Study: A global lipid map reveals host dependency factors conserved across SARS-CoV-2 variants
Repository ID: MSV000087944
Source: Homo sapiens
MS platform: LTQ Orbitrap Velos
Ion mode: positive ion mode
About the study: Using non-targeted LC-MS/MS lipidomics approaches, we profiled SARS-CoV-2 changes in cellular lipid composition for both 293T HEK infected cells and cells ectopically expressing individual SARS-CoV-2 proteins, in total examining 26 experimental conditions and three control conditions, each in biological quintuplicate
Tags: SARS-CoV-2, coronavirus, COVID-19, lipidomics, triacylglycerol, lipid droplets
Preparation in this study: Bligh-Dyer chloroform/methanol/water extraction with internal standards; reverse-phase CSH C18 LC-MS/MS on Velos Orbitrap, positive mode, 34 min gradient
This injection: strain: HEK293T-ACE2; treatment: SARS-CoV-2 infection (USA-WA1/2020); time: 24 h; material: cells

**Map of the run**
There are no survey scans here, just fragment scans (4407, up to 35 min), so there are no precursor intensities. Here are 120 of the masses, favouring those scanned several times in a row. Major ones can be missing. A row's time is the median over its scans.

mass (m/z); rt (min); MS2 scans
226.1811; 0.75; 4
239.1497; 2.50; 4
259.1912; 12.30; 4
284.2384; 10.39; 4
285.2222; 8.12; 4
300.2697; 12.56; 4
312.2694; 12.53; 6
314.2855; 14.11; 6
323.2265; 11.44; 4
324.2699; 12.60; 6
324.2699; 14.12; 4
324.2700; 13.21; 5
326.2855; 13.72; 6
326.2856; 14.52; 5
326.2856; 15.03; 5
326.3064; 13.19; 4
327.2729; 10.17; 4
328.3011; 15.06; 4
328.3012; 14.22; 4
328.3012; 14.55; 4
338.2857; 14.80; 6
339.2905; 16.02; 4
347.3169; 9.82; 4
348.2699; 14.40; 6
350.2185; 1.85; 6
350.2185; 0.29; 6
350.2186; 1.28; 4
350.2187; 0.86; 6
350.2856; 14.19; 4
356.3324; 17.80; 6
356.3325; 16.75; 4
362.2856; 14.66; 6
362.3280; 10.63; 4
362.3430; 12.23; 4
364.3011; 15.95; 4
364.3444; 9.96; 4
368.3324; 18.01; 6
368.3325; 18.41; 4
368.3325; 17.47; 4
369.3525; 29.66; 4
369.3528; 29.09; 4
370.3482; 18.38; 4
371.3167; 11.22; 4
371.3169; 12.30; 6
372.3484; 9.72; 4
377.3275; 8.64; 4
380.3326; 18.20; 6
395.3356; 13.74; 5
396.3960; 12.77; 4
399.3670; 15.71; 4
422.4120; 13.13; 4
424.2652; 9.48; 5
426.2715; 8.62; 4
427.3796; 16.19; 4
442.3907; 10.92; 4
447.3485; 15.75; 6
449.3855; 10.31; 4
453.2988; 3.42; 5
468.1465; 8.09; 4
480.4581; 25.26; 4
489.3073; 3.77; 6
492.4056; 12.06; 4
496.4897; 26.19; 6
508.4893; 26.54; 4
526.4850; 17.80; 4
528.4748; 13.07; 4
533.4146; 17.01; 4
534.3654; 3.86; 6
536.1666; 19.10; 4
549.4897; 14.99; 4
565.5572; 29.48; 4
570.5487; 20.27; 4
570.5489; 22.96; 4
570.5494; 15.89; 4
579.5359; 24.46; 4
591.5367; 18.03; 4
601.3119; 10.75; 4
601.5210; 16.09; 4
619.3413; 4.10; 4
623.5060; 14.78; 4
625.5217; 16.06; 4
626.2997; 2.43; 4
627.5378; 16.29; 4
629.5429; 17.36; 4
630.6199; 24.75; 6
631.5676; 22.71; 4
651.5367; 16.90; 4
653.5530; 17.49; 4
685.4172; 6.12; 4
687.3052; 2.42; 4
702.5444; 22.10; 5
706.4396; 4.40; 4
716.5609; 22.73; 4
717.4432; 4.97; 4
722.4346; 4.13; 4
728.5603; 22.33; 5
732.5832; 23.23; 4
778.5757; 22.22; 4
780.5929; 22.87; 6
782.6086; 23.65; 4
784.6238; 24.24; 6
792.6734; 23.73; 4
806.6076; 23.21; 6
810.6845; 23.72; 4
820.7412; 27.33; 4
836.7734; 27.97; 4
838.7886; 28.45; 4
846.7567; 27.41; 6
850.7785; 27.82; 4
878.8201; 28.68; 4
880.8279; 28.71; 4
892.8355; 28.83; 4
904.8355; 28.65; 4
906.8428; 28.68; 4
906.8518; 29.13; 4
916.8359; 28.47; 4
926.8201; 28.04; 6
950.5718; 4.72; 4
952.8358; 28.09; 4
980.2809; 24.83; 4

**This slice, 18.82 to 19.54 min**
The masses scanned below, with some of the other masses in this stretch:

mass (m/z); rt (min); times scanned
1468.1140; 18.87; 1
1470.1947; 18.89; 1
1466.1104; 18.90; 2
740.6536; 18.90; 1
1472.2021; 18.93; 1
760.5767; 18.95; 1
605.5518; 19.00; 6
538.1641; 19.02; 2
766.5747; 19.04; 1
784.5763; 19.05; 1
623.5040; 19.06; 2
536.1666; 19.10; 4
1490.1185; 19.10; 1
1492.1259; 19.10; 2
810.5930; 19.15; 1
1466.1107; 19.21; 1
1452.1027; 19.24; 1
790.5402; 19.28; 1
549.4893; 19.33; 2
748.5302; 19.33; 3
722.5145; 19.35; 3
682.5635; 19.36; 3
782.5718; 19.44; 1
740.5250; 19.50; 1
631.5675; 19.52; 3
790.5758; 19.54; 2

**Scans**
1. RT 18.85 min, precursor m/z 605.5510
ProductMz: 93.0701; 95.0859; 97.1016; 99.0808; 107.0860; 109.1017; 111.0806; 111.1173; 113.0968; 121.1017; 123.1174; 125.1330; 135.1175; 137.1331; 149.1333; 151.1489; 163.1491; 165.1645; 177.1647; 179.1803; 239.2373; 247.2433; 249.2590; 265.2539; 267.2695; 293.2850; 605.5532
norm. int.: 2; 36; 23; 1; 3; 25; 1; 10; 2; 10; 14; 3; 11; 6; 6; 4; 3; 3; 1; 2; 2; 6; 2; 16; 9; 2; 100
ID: Likely formula C39H74O5 ([M+H-H2O]+, ion C39H73O4+). Confidence 0.95. Likely class: Glycerolipids.
Peaks: 605.5532 precursor; 293.2850 C20H37O+; 267.2695 C18H35O+; 265.2539 C18H33O+; 249.2590 C18H33+; 247.2433 C18H31+; 239.2373 C16H31O+; 179.1803 C13H23+; 165.1645 C12H21+; 163.1491 C12H19+; 151.1489 C11H19+; 149.1333 C11H17+; 137.1331 C10H17+; 135.1175 C10H15+; 125.1330 C9H17+; 123.1174 C9H15+; 121.1017 C9H13+; 113.0968 C7H13O+; 111.1173 C8H15+; 109.1017 C8H13+; 107.0860 C8H11+; 97.1016 C7H13+; 95.0859 C7H11+; 93.0701 C7H9+

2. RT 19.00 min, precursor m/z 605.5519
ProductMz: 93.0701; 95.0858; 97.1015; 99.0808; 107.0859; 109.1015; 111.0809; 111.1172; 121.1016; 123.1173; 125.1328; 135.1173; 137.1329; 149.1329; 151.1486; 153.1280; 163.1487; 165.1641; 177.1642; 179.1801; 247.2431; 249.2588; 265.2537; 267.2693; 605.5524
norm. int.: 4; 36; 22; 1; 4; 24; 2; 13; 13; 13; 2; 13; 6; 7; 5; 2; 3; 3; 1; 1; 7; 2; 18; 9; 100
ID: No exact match. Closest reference: DG 34:1 ([M+H-H2O]+ 577.5190), shifted by +28.0313 (+C2H4). That gives C39H73O4+. The scaffold is a hypothesis.
Peaks: 605.5524 precursor; 267.2693 C18H35O+; 265.2537 C18H33O+; 247.2431 C18H31+; 179.1801 C13H23+; 177.1642 C13H21+; 165.1641 C12H21+; 163.1487 C12H19+; 151.1486 C11H19+; 149.1329 C11H17+; 137.1329 C10H17+; 135.1173 C10H15+; 125.1328 C9H17+; 123.1173 C9H15+; 121.1016 C9H13+; 111.1172 C8H15+; 111.0809 C7H11O+; 109.1015 C8H13+; 107.0859 C8H11+; 99.0808 C6H11O+; 97.1015 C7H13+; 95.0858 C7H11+; 93.0701 C7H9+

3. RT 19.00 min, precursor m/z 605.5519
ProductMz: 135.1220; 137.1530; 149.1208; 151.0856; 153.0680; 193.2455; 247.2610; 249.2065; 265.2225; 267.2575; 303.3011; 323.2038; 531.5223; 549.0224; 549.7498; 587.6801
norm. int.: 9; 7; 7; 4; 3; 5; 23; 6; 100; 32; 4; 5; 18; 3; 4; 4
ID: Ion formula probably C39H73O4+. Some main peaks are unassigned, so the spectrum may be mixed.

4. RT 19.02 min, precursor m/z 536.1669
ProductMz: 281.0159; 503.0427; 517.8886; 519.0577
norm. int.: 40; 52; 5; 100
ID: Reads as siloxane background ion. This scan alone may not settle the call. Confidence 0.93.

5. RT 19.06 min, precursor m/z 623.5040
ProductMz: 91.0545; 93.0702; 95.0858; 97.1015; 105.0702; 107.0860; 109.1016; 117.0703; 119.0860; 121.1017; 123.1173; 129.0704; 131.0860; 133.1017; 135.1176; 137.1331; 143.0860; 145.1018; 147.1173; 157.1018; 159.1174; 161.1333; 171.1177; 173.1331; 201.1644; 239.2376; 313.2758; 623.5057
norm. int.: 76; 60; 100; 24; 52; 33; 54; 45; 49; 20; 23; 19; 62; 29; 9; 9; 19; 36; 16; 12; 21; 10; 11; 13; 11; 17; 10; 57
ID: Likely formula C41H68O5 ([M+H-H2O]+, ion C41H67O4+). Confidence 0.96.
Peaks: 623.5057 precursor; 313.2758 C19H37O3+; 239.2376 C16H31O+; 201.1644 C15H21+; 173.1331 C13H17+; 171.1177 C13H15+; 161.1333 C12H17+; 159.1174 C12H15+; 157.1018 C12H13+; 147.1173 C11H15+; 145.1018 C11H13+; 143.0860 C11H11+; 137.1331 C10H17+; 135.1176 C10H15+; 133.1017 C10H13+; 131.0860 C10H11+; 129.0704 C10H9+; 123.1173 C9H15+; 121.1017 C9H13+; 119.0860 C9H11+; 117.0703 C9H9+; 109.1016 C8H13+; 107.0860 C8H11+; 105.0702 C8H9+; 97.1015 C7H13+; 95.0858 C7H11+; 93.0702 C7H9+; 91.0545 C7H7+

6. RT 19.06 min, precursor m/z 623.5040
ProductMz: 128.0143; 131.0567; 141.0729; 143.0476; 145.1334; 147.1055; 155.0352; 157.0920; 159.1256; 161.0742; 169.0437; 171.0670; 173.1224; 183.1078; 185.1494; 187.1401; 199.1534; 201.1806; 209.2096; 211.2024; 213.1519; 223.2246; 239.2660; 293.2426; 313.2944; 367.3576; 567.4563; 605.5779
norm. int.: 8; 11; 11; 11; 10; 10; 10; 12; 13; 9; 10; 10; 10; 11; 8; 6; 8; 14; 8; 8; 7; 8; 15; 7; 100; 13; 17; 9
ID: Composition C41H67O4+; not identified further. This scan alone may not settle the call. Some main peaks are unassigned, so the spectrum may be mixed.

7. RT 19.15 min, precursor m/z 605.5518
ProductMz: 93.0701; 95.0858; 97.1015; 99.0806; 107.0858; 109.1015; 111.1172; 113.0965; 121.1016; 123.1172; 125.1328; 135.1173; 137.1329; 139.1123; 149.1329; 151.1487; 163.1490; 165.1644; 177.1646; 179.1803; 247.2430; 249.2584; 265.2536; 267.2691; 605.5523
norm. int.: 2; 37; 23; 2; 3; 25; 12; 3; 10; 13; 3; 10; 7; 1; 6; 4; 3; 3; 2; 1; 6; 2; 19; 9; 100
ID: Likely formula C39H74O5 ([M+H-H2O]+, ion C39H73O4+). Confidence 0.95. Likely class: Glycerolipids.
Peaks: 605.5523 precursor; 267.2691 C18H35O+; 265.2536 C18H33O+; 249.2584 C18H33+; 247.2430 C18H31+; 177.1646 C13H21+; 165.1644 C12H21+; 163.1490 C12H19+; 151.1487 C11H19+; 149.1329 C11H17+; 137.1329 C10H17+; 135.1173 C10H15+; 125.1328 C9H17+; 123.1172 C9H15+; 121.1016 C9H13+; 113.0965 C7H13O+; 111.1172 C8H15+; 109.1015 C8H13+; 107.0858 C8H11+; 99.0806 C6H11O+; 97.1015 C7H13+; 95.0858 C7H11+; 93.0701 C7H9+

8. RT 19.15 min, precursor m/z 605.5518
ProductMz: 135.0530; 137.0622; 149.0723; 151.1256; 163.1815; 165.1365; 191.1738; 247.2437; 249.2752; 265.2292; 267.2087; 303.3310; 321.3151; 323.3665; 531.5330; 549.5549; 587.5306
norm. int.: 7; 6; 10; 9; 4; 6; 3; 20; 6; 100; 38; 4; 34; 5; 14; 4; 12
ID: Ion formula probably C39H73O4+.

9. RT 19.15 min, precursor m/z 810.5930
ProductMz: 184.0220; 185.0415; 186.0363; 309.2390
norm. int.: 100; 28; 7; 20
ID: Ion formula probably C46H83NO8P+. The selected precursor is its M+2 isotope peak.

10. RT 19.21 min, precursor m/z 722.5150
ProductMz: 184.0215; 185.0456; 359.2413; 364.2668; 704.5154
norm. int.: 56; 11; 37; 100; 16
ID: Ion formula probably C41H73NO7P+. This scan alone may not settle the call.

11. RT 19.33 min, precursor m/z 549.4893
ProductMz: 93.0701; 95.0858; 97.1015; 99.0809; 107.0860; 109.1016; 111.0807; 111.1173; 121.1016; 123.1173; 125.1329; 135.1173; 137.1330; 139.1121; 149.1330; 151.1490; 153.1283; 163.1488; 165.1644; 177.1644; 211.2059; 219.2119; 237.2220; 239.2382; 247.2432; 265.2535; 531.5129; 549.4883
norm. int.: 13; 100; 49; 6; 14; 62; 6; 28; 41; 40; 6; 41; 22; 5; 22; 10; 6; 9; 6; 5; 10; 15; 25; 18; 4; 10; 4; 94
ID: Composition C35H65O4+; not identified further. Confidence 0.99. Likely class: Glycerolipids.
Peaks: 549.4883 precursor; 265.2535 C18H33O+; 239.2382 C16H31O+; 237.2220 C16H29O+; 219.2119 C16H27+; 211.2059 C14H27O+; 177.1644 C13H21+; 165.1644 C12H21+; 163.1488 C12H19+; 153.1283 C10H17O+; 151.1490 C11H19+; 149.1330 C11H17+; 139.1121 C9H15O+; 137.1330 C10H17+; 135.1173 C10H15+; 125.1329 C9H17+; 123.1173 C9H15+; 121.1016 C9H13+; 111.1173 C8H15+; 111.0807 C7H11O+; 109.1016 C8H13+; 107.0860 C8H11+; 99.0809 C6H11O+; 97.1015 C7H13+; 95.0858 C7H11+; 93.0701 C7H9+

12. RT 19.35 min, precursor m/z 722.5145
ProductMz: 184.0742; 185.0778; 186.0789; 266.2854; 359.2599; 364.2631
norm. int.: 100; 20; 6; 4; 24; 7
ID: Composition C41H73NO7P+; not identified further. Confidence 0.99. Likely class: Glycerophospholipids.
Peaks: 364.2631 C18H39NO4P+; 359.2599 C23H35O3+; 266.2854 C18H36N+; 184.0742 C5H15NO4P+

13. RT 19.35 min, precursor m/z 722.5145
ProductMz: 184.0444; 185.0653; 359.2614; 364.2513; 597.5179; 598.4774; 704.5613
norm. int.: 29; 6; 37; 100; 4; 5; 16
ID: Ion formula probably C41H73NO7P+.

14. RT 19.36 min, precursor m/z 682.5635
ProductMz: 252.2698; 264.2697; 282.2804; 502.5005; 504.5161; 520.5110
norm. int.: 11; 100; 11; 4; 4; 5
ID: Likely the lipid HexCer 34:1;O2 (C40H77NO8, [M+H-H2O]+). Confidence 0.81.
Peaks: 520.5110 C34H66NO2+ (loss of C6H10O5); 504.5161 C34H66NO+ (loss of C6H10O6); 282.2804 C18H36NO+; 264.2697 C18H34N+; 252.2698 C17H34N+

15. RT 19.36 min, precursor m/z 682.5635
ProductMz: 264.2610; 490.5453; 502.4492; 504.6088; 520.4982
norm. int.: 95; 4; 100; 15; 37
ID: Composition C40H76NO7+; not identified further. This scan alone may not settle the call.

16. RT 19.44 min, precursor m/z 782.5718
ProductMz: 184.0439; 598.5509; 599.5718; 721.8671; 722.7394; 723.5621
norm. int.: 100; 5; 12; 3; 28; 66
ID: Ion formula probably C44H81NO8P+. Confidence 0.79. Likely class: Glycerophospholipids. This scan alone may not settle the call.

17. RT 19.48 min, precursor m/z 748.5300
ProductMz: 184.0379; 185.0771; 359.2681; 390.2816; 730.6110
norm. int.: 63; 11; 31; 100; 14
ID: Ion formula probably C43H75NO7P+.
Peaks: 390.2816 C27H36NO+; 184.0379 C4H11NO5P+

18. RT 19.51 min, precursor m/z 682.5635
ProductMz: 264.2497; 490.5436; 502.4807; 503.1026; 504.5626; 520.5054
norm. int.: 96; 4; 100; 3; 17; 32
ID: Composition C40H76NO7+; not identified further. This scan alone may not settle the call.

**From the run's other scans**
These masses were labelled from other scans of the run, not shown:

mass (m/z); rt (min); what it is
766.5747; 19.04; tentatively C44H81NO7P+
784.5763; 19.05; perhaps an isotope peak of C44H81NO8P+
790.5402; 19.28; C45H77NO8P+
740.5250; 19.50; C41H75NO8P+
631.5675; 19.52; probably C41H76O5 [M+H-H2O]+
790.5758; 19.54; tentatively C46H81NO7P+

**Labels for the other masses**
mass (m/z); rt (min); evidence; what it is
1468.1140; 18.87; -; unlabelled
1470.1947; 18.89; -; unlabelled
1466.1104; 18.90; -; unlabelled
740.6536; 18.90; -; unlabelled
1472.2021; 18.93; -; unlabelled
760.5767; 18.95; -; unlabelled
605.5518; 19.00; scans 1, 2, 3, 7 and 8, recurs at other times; probably C39H74O5 [M+H-H2O]+ (perhaps background, or a peak's tail)
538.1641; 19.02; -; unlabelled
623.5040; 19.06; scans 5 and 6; probably C41H68O5 [M+H-H2O]+
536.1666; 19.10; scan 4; probably a siloxane background ion
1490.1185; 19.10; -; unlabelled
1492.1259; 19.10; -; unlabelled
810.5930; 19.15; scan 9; perhaps an isotope peak of C46H83NO8P+
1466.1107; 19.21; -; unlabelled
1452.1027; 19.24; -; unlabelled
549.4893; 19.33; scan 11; C35H65O4+
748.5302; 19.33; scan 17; tentatively C43H75NO7P+
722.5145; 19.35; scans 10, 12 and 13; tentatively C41H73NO7P+
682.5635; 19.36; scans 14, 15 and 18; likely HexCer 34:1;O2, C40H77NO8 [M+H-H2O]+
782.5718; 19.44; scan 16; tentatively C44H81NO8P+